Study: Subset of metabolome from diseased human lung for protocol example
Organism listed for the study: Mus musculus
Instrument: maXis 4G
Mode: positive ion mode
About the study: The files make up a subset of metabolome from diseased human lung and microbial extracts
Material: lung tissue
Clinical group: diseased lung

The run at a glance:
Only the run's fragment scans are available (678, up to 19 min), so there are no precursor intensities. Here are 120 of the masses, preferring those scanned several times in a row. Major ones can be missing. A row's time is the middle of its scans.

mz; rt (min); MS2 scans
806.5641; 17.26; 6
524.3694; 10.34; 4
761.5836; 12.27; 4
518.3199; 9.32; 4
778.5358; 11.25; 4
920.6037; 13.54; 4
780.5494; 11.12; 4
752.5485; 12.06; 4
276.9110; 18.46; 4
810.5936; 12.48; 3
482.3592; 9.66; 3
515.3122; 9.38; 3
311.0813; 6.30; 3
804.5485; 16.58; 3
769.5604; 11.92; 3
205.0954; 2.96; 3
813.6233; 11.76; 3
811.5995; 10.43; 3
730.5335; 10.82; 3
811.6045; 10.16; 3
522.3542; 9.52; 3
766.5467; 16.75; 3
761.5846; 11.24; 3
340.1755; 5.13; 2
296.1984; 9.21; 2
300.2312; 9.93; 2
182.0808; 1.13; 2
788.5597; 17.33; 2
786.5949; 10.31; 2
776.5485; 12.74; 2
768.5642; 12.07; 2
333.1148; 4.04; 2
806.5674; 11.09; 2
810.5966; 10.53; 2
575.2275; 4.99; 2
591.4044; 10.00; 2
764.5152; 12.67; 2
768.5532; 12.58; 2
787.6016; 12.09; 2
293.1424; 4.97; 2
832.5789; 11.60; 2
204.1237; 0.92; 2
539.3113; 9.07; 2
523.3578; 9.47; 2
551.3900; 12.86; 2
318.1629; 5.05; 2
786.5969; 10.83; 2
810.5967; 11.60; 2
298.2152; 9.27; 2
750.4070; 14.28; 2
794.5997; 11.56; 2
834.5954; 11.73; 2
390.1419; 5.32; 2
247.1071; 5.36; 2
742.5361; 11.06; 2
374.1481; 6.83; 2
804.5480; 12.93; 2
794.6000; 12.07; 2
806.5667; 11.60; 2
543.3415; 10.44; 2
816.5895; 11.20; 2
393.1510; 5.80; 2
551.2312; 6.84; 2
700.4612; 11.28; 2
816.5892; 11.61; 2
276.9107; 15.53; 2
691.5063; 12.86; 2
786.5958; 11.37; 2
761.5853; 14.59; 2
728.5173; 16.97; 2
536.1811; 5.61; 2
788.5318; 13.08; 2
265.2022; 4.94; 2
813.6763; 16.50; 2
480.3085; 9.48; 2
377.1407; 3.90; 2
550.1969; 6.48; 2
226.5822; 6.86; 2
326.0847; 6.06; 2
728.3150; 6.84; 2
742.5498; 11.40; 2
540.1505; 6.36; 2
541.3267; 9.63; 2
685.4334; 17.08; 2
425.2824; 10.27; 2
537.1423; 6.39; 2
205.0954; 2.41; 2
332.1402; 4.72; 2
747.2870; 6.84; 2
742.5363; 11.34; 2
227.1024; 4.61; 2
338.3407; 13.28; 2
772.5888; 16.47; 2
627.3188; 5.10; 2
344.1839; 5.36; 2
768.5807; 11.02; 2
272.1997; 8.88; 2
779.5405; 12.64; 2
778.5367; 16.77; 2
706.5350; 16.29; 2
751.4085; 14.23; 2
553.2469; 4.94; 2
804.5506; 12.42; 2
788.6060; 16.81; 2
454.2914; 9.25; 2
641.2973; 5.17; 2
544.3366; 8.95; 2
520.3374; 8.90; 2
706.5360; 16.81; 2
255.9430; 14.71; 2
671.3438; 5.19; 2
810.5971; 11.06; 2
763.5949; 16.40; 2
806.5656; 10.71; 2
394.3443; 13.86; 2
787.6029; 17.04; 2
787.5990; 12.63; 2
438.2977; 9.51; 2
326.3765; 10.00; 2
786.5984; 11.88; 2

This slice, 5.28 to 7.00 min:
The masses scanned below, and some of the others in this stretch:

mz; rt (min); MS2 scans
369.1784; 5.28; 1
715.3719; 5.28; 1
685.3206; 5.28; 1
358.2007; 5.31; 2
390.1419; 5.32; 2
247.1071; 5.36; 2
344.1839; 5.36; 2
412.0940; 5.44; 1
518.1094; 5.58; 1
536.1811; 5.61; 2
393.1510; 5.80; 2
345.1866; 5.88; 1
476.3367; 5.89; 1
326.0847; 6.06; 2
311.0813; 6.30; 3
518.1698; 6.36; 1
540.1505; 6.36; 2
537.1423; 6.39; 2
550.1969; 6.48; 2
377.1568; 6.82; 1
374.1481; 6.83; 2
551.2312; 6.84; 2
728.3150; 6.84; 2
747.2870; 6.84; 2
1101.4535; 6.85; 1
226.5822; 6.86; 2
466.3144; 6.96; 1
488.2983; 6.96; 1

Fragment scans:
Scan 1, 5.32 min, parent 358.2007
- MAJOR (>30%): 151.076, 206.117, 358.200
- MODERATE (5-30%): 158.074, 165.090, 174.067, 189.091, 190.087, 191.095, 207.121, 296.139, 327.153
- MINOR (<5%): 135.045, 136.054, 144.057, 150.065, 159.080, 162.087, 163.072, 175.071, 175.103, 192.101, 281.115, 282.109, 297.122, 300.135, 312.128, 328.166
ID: Level 2: Laudanosine | C21H27NO4 | [M+H]+ | COc1ccc(CC2c3cc(OC)c(OC)cc3CCN2C)cc1OC.
Peak assignments: 151.076: C9H11O2+ (piece *Cc1ccc(OC)c(OC)c1); 165.090: C10H13O2+; 189.091: C12H13O2+; 190.087: C11H12NO2+; 192.101: C11H14NO2+; 206.117: C12H16NO2+ (piece *C1c2cc(OC)c(OC)cc2CCN1C); 358.200: C21H28NO4+ precursor

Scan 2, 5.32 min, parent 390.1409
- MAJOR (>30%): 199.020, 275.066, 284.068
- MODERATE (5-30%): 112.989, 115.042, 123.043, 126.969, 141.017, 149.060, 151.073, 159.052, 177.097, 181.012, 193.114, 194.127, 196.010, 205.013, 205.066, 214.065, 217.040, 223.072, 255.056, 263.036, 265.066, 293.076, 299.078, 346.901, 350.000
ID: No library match. No formula scored well. Mass differences fit C3H9NO2 to 299.078.

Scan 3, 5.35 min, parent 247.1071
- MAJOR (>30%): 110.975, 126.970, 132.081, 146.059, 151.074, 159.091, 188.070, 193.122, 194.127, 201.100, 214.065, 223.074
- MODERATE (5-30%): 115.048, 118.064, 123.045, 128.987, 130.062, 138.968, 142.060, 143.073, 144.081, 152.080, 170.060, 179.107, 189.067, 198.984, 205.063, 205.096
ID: [M+H]+ of C13H14N2O3; best candidate, uncertain: N-Acetyltryptophan, CC(=O)NC(Cc1c[nH]c2ccccc12)C(=O)O. Confidence 0.51. Class: Carboxylic acids and derivatives.
Peak assignments: 118.064: C8H8N+; 123.045: C7H7O2+; 132.081: C9H10N+; 144.081: C10H10N+; 146.059: C9H8NO+; 151.074: C9H11O2+; 159.091: C10H11N2+; 170.060: C11H8NO+; 179.107: C11H15O2+; 188.070: C11H10NO2+; 189.067: C10H9N2O2+; 201.100: C12H13N2O+; 205.096: C11H13N2O2+
Possible structures for C13H14N2O3 [M+H]+ (probability): N-Acetyltryptophan, CC(=O)NC(Cc1c[nH]c2ccccc12)C(=O)O (0.51); something else (0.49)

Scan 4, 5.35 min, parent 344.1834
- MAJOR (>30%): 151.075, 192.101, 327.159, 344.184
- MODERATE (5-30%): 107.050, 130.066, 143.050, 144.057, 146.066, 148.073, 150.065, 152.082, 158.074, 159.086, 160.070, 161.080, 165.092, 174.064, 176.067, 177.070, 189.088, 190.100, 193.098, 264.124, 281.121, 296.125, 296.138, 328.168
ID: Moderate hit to Tetrahydropapaverine, COc1ccc(CC2NCCc3cc(OC)c(OC)cc32)cc1OC; C20H25NO4 as [M+H]+. The formula is firmer than the structure.
Peak assignments: 107.050: C7H7O+; 143.050: C10H7O+; 151.075: C9H11O2+; 165.092: C10H13O2+; 192.101: C11H14NO2+; 327.159: C20H23O4+; 344.184: C20H26NO4+ precursor

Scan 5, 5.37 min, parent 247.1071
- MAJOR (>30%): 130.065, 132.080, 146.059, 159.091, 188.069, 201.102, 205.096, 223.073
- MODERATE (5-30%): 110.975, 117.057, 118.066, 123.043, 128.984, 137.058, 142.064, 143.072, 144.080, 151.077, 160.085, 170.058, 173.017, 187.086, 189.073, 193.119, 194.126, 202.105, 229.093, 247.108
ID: Level 3: C13H14N2O3 | [M+H]+ | N-Acetyltryptophan or isomer | CC(=O)NC(Cc1c[nH]c2ccccc12)C(=O)O.
Peak assignments: 118.066: C8H8N+; 130.065: C9H8N+; 132.080: C9H10N+; 142.064: C10H8N+; 143.072: C7H11O3+; 144.080: C10H10N+; 146.059: C9H8NO+; 159.091: C10H11N2+; 170.058: C11H8NO+; 187.086: C11H11N2O+; 188.069: C11H10NO2+; 201.102: C12H13N2O+; 205.096: C11H13N2O2+; 247.108: C13H15N2O3+ precursor

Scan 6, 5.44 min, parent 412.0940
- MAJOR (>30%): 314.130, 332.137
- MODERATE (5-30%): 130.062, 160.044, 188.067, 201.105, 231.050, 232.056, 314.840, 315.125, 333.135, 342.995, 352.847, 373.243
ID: Likely sulfociprofloxacin, O=C(O)c1cn(C2CC2)c2cc(N3CCN(S(=O)(=O)O)CC3)c(F)cc2c1=O (C17H18FN3O6S, [M+H]+). Confidence 0.72.
Peak assignments: 130.062: C4H8N3O2+; 160.044: C6H10NO2S+; 231.050: C10H12FO3S+; 314.130: C17H17FN3O2+; 332.137: C17H19FN3O3+ (piece *N1CCN(c2cc3c(cc2F)c(=O)c(C(=O)O)cn3C2CC2)CC1)
Possible structures for C17H18FN3O6S [M+H]+ (probability): sulfociprofloxacin, O=C(O)c1cn(C2CC2)c2cc(N3CCN(S(=O)(=O)O)CC3)c(F)cc2c1=O (0.72); something else (0.28)

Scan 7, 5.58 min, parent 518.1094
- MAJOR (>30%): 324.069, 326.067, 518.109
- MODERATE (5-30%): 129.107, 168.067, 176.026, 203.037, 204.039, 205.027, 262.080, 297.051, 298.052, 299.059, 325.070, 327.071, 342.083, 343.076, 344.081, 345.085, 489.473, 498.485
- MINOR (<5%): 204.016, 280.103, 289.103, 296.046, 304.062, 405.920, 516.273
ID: Tentatively 1-hydroxymidazolam beta-glucuronide, O=C(O)C1OC(OCc2ncc3n2-c2ccc(Cl)cc2C(c2ccccc2F)=NC3)C(O)C(O)C1O or a related isomer (C24H21ClFN3O7, [M+H]+). Confidence 0.62. Class: Benzodiazepines.
Peak assignments: 129.107: C8H14F+; 168.067: C5H11FNO4+; 518.109: C24H22ClFN3O7+ precursor

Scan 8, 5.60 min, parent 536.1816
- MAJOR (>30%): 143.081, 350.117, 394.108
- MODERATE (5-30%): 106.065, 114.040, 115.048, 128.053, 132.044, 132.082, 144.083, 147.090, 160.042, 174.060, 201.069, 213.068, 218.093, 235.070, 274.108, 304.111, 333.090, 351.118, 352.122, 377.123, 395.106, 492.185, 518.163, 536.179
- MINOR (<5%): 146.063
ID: [M+H]+ of C23H29N5O8S; probably CCN1CCN(C(=O)NC(C(=O)NC(C(=O)O)C2NC(C(=O)O)C(C)(C)S2)c2ccccc2)C(=O)C1=O or a near isomer. Confidence 0.73. Class: Carboxylic acids and derivatives.
Peak assignments: 106.065: C7H8N+; 128.053: C6H10NS+; 132.044: C8H6NO+; 132.082: C9H10N+; 143.081: C6H11N2O2+; 146.063: C6H12NOS+; 147.090: C9H11N2+; 160.042: C6H10NO2S+; 235.070: C11H11N2O4+; 492.185: C22H30N5O6S+; 536.179: C23H30N5O8S+ precursor

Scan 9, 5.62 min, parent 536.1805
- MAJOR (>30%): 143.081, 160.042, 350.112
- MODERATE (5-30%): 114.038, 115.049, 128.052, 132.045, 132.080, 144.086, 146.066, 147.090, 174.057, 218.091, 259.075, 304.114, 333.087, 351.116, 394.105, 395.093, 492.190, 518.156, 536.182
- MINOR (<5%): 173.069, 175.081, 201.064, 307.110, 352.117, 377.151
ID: Tentatively CCN1CCN(C(=O)NC(C(=O)NC(C(=O)O)C2NC(C(=O)O)C(C)(C)S2)c2ccccc2)C(=O)C1=O or a related isomer (C23H29N5O8S, [M+H]+). Confidence 0.66. Class: Carboxylic acids and derivatives.
Peak assignments: 114.038: C5H8NS+; 115.049: C4H7N2O2+; 128.052: C6H10NS+; 132.045: C8H6NO+; 132.080: C9H10N+; 143.081: C6H11N2O2+; 147.090: C9H11N2+; 160.042: C6H10NO2S+; 174.057: C7H12NO2S+; 175.081: C5H11N4O3+; 218.091: C11H12N3O2+; 492.190: C22H30N5O6S+; 536.182: C23H30N5O8S+ precursor

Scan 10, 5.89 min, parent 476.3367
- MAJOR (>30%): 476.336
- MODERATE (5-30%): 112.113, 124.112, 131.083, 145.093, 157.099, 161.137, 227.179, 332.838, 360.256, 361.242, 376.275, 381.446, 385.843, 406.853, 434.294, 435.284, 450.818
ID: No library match. No formula scored well. Small ions: 124.112 C8H14N+, 112.113 C7H14N+.

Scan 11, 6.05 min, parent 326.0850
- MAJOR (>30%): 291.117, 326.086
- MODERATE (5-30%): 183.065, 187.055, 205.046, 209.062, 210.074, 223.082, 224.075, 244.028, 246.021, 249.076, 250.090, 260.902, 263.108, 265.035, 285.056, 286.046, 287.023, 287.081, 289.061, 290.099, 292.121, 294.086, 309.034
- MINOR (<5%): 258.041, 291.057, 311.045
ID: [M+H]+ of C18H13ClFN3; best candidate, uncertain: Midazolam, Cc1ncc2n1-c1ccc(Cl)cc1C(c1ccccc1F)=NC2. Confidence 0.58. Class: Benzodiazepines.
Peak assignments: 246.021: C12H6ClFN3+; 285.056: C16H11ClFN2+; 326.086: C18H14ClFN3+ precursor
Possible structures for C18H13ClFN3 [M+H]+ (probability): Midazolam, Cc1ncc2n1-c1ccc(Cl)cc1C(c1ccccc1F)=NC2 (0.58); something else (0.42)

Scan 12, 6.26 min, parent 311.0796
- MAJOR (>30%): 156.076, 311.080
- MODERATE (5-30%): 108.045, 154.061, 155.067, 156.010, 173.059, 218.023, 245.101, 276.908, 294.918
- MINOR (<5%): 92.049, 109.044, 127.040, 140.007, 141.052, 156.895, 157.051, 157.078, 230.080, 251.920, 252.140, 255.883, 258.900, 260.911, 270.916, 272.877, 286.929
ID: Likely Sulfadimethoxine, COc1cc(NS(=O)(=O)c2ccc(N)cc2)nc(OC)n1 (C12H14N4O4S, [M+H]+). Confidence 0.74. Class: Benzene and substituted derivatives. This scan alone may not settle the call.
Peak assignments: 92.049: C6H6N+ (piece *c1ccc(N)cc1); 108.045: C6H6NO+; 109.044: C2H9N2OS+; 127.040: C6H7O3+; 140.007: C4H2N3O3+; 154.061: C6H8N3O2+ (piece *Nc1cc(OC)nc(OC)n1); 156.010: C6H6NO2S+ (piece *S(=O)(=O)c1ccc(N)cc1); 156.076: C6H10N3O2+ (piece *Nc1cc(OC)nc(OC)n1); 218.023: C6H8N3O4S+ (piece *S(=O)(=O)Nc1cc(OC)nc(OC)n1); 245.101: C12H13N4O2+; 311.080: C12H15N4O4S+ precursor
Possible structures for C12H14N4O4S [M+H]+ (probability): Sulfadimethoxine, COc1cc(NS(=O)(=O)c2ccc(N)cc2)nc(OC)n1 (0.74); sulphamoprine, COc1cc(OC)nc(NS(=O)(=O)c2ccc(N)cc2)n1 (0.08); Sulfadoxine, COc1ncnc(NS(=O)(=O)c2ccc(N)cc2)c1OC (0.05); something else (0.13)

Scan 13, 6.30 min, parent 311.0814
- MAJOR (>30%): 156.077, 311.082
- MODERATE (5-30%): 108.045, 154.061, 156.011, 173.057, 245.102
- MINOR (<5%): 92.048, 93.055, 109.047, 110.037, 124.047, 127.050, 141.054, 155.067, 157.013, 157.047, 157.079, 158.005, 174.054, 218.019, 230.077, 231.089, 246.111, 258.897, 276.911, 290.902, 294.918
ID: Sulfadimethoxine, COc1cc(NS(=O)(=O)c2ccc(N)cc2)nc(OC)n1 or a close isomer (C12H14N4O4S, [M+H]+). Confidence 0.97.
Peak assignments: 92.048: C6H6N+; 108.045: C6H6NO+; 127.050: C5H7N2O2+; 141.054: C7H9O3+; 154.061: C6H8N3O2+; 156.011: C6H6NO2S+; 156.077: C6H10N3O2+; 173.057: C6H9N2O4+; 245.102: C12H13N4O2+; 311.082: C12H15N4O4S+ precursor
Possible structures for C12H14N4O4S [M+H]+ (probability): Sulfadimethoxine, COc1cc(NS(=O)(=O)c2ccc(N)cc2)nc(OC)n1 (0.39); sulphamoprine, COc1cc(OC)nc(NS(=O)(=O)c2ccc(N)cc2)n1 (0.09); Sulfadoxine, COc1ncnc(NS(=O)(=O)c2ccc(N)cc2)c1OC (0.05); something else (0.47)

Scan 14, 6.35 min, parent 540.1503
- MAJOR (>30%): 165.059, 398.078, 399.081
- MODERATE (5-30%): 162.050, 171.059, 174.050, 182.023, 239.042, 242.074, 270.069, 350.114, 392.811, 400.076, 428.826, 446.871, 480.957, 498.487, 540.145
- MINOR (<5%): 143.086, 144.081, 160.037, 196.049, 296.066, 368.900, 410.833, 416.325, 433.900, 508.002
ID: [M+Na]+ of C23H27N5O7S; probably piperacillin, CCN1CCN(C(=O)NC(C(=O)NC2C(=O)N3C2SC(C)(C)C3C(=O)O)c2ccccc2)C(=O)C1=O or a near isomer. Confidence 0.81. Class: Carboxylic acids and derivatives.
Peak assignments: 143.086: C11H11+; 144.081: C10H10N+; 165.059: C6H13O3S+; 540.145: C23H27N5NaO7S+ precursor

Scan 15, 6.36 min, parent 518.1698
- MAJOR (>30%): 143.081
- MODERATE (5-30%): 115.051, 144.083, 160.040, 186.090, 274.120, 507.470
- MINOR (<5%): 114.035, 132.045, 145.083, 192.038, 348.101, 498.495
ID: Comes out with scan 14, and the two masses fit one molecule, C23H27N5O7S, as [M+Na]+ there and [M+H]+ here. Level 2: piperacillin | C23H27N5O7S | [M+H]+ | CCN1CCN(C(=O)NC(C(=O)NC2C(=O)N3C2SC(C)(C)C3C(=O)O)c2ccccc2)C(=O)C1=O. Belongs to Organic acids and derivatives > Carboxylic acids and derivatives.
Peak assignments: 115.051: C4H7N2O2+; 132.045: C8H6NO+; 143.081: C6H11N2O2+ (piece *N1CCN(CC)C(=O)C1=O); 160.040: C9H6NO2+; 186.090: C12H12NO+

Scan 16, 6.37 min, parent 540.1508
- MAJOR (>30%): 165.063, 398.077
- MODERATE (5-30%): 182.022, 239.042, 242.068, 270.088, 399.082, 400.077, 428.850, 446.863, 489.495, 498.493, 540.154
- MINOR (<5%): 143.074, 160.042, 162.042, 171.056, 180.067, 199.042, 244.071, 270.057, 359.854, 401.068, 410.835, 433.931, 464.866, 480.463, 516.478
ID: [M+Na]+ of C23H27N5O7S; probably piperacillin, CCN1CCN(C(=O)NC(C(=O)NC2C(=O)N3C2SC(C)(C)C3C(=O)O)c2ccccc2)C(=O)C1=O or a near isomer. Confidence 0.75. Class: Carboxylic acids and derivatives. Another ion of the same compound would help confirm this.
Peak assignments: 165.063: C6H10N2NaO2+; 540.154: C23H27N5NaO7S+ precursor

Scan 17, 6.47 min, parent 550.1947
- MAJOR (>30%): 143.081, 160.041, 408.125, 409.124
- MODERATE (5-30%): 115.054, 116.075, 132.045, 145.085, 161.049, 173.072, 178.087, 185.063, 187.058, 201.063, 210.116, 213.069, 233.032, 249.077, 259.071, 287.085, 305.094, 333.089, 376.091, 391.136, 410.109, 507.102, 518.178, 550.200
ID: Tentative composition C24H32N5O8S+. Confidence 0.60.
Peak assignments: 115.054: C9H7+; 132.045: C8H6NO+; 143.081: C6H11N2O2+; 161.049: C4H9N4OS+; 178.087: C10H12NO2+; 210.116: C8H20NO3S+; 550.200: C24H32N5O8S+ precursor
Possible structures for C24H31N5O8S [M+H]+ (probability): CCN1CCN(C(=O)NC(C(=O)NC(C(=O)OC)C2NC(C(=O)O)C(C)(C)S2)c2ccccc2)C(=O)C1=O (0.14); CCN1CCN(C(=O)NC(C(=O)NC(C(=O)O)C2NC(C(=O)OC)C(C)(C)S2)c2ccccc2)C(=O)C1=O (in silico) (0.10); something else (0.76)

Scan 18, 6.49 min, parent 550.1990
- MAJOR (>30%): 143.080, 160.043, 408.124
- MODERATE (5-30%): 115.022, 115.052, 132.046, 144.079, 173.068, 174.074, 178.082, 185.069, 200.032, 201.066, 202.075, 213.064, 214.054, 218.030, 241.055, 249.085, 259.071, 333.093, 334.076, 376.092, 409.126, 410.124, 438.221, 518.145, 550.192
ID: Tentatively CCN1CCN(C(=O)NC(C(=O)NC(C(=O)OC)C2NC(C(=O)O)C(C)(C)S2)c2ccccc2)C(=O)C1=O or a related isomer (C24H31N5O8S, [M+H]+). Confidence 0.60. Class: Carboxylic acids and derivatives.
Peak assignments: 115.022: C5H7OS+; 115.052: C9H7+; 143.080: C6H11N2O2+; 144.079: C10H10N+; 160.043: C6H10NO2S+; 178.082: C5H12N3O4+; 202.075: C6H12N5OS+; 249.085: C12H13N2O4+; 550.192: C24H32N5O8S+ precursor

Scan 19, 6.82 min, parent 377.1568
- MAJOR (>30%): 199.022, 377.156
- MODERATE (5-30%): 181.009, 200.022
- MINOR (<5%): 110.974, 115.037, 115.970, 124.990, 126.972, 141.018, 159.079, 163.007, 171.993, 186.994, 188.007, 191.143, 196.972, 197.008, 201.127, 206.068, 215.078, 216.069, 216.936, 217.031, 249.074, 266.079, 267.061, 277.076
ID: Tentative composition C18H26NaO7+. Confidence 0.52.
Peak assignments: 141.018: C6H5O4+; 181.009: C6H6NaO5+; 377.156: C18H26NaO7+ precursor
Possible structures for C18H26O7 [M+Na]+ (probability): Propofol .beta.-Glucuronide, CC(C)c1cccc(C(C)C)c1OC1OC(C(=O)O)C(O)C(O)C1O (0.22); something else (0.78)

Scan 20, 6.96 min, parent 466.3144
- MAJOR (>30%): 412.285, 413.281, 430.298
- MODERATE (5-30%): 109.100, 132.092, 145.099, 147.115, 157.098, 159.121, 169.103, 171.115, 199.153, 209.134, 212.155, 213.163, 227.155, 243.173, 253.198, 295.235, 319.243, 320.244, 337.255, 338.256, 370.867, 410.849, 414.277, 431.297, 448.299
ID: Tentatively glycocholic acid, CC(CCC(=O)NCC(=O)O)C1CCC2C3C(O)CC4CC(O)CCC4(C)C3CC(O)C12C or a related isomer (C26H43NO6, [M+H]+). Confidence 0.58. Class: Steroids and steroid derivatives.
Peak assignments: 109.100: C8H13+; 145.099: C11H13+; 147.115: C11H15+; 171.115: C13H15+; 209.134: C16H17+; 213.163: C16H21+; 243.173: C17H23O+; 319.243: C24H31+; 320.244: C16H34NO5+; 338.256: C16H36NO6+; 412.285: C26H38NO3+; 430.298: C26H40NO4+; 448.299: C26H42NO5+
Possible structures for C26H43NO6 [M+H]+ (probability): glycocholic acid, CC(CCC(=O)NCC(=O)O)C1CCC2C3C(O)CC4CC(O)CCC4(C)C3CC(O)C12C (0.11); CC(CCC(=O)NCC(=O)O)C1CCC2C3(O)CCC4CC(O)CCC4(C)C3CC(O)C12C (0.07); glycohyocholic acid, CC(CCC(=O)NCC(=O)O)C1CCC2C3C(O)C(O)C4CC(O)CCC4(C)C3CCC12C (0.04); something else (0.78)

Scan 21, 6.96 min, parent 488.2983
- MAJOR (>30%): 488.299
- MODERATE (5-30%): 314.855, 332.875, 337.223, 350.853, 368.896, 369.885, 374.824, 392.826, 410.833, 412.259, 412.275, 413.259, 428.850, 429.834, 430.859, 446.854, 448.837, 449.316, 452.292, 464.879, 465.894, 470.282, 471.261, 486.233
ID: Elutes with scan 20, and the two masses fit one molecule, C26H43NO6, as [M+H]+ there and [M+Na]+ here. The ion is then C26H43NNaO6+.

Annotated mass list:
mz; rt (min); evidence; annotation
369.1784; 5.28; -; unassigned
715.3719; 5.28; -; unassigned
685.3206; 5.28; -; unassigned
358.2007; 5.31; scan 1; putatively Laudanosine, C21H27NO4 [M+H]+
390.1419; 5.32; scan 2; unassigned
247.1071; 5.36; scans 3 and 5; tentatively N-Acetyltryptophan, C13H14N2O3 [M+H]+
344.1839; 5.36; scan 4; tentatively Tetrahydropapaverine or an isomer, C20H25NO4 [M+H]+
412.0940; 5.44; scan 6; likely sulfociprofloxacin, C17H18FN3O6S [M+H]+
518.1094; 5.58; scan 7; tentatively 1-hydroxymidazolam beta-glucuronide or an isomer, C24H21ClFN3O7 [M+H]+
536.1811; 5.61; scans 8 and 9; likely CCN1CCN(C(=O)NC(C(=O)NC(C(=O)O)C2NC(C(=O)O)C(C)(C)S2)c2ccccc2)C(=O)C1=O or an isomer, C23H29N5O8S [M+H]+
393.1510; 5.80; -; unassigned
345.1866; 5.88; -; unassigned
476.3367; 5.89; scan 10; unassigned
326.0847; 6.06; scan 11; tentatively Midazolam, C18H13ClFN3 [M+H]+
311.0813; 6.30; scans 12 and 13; likely Sulfadimethoxine, C12H14N4O4S [M+H]+, often an added standard
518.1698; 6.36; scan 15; putatively piperacillin, C23H27N5O7S [M+H]+
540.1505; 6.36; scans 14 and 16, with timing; probably [M+Na]+ of the molecule that gives 518.1698 (putatively piperacillin)
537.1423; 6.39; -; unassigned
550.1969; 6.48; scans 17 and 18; tentatively CCN1CCN(C(=O)NC(C(=O)NC(C(=O)OC)C2NC(C(=O)O)C(C)(C)S2)c2ccccc2)C(=O)C1=O or an isomer, C24H31N5O8S [M+H]+
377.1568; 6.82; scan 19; tentatively C18H26NaO7+
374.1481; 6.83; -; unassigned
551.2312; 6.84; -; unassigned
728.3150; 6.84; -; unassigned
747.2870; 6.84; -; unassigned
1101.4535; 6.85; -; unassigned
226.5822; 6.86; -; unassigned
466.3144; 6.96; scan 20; tentatively glycocholic acid or an isomer, C26H43NO6 [M+H]+
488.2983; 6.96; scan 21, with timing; probably [M+Na]+ of the molecule that gives 466.3144 (tentatively glycocholic acid or an isomer)

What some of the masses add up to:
- At 6.36 min, 2 masses probably come from one molecule, putatively piperacillin (C23H27N5O7S): 518.1698 [M+H]+ and 540.1505 [M+Na]+.
- At 6.96 min, 2 masses probably come from one molecule, tentatively glycocholic acid or an isomer (C26H43NO6): 466.3144 [M+H]+ and 488.2983 [M+Na]+.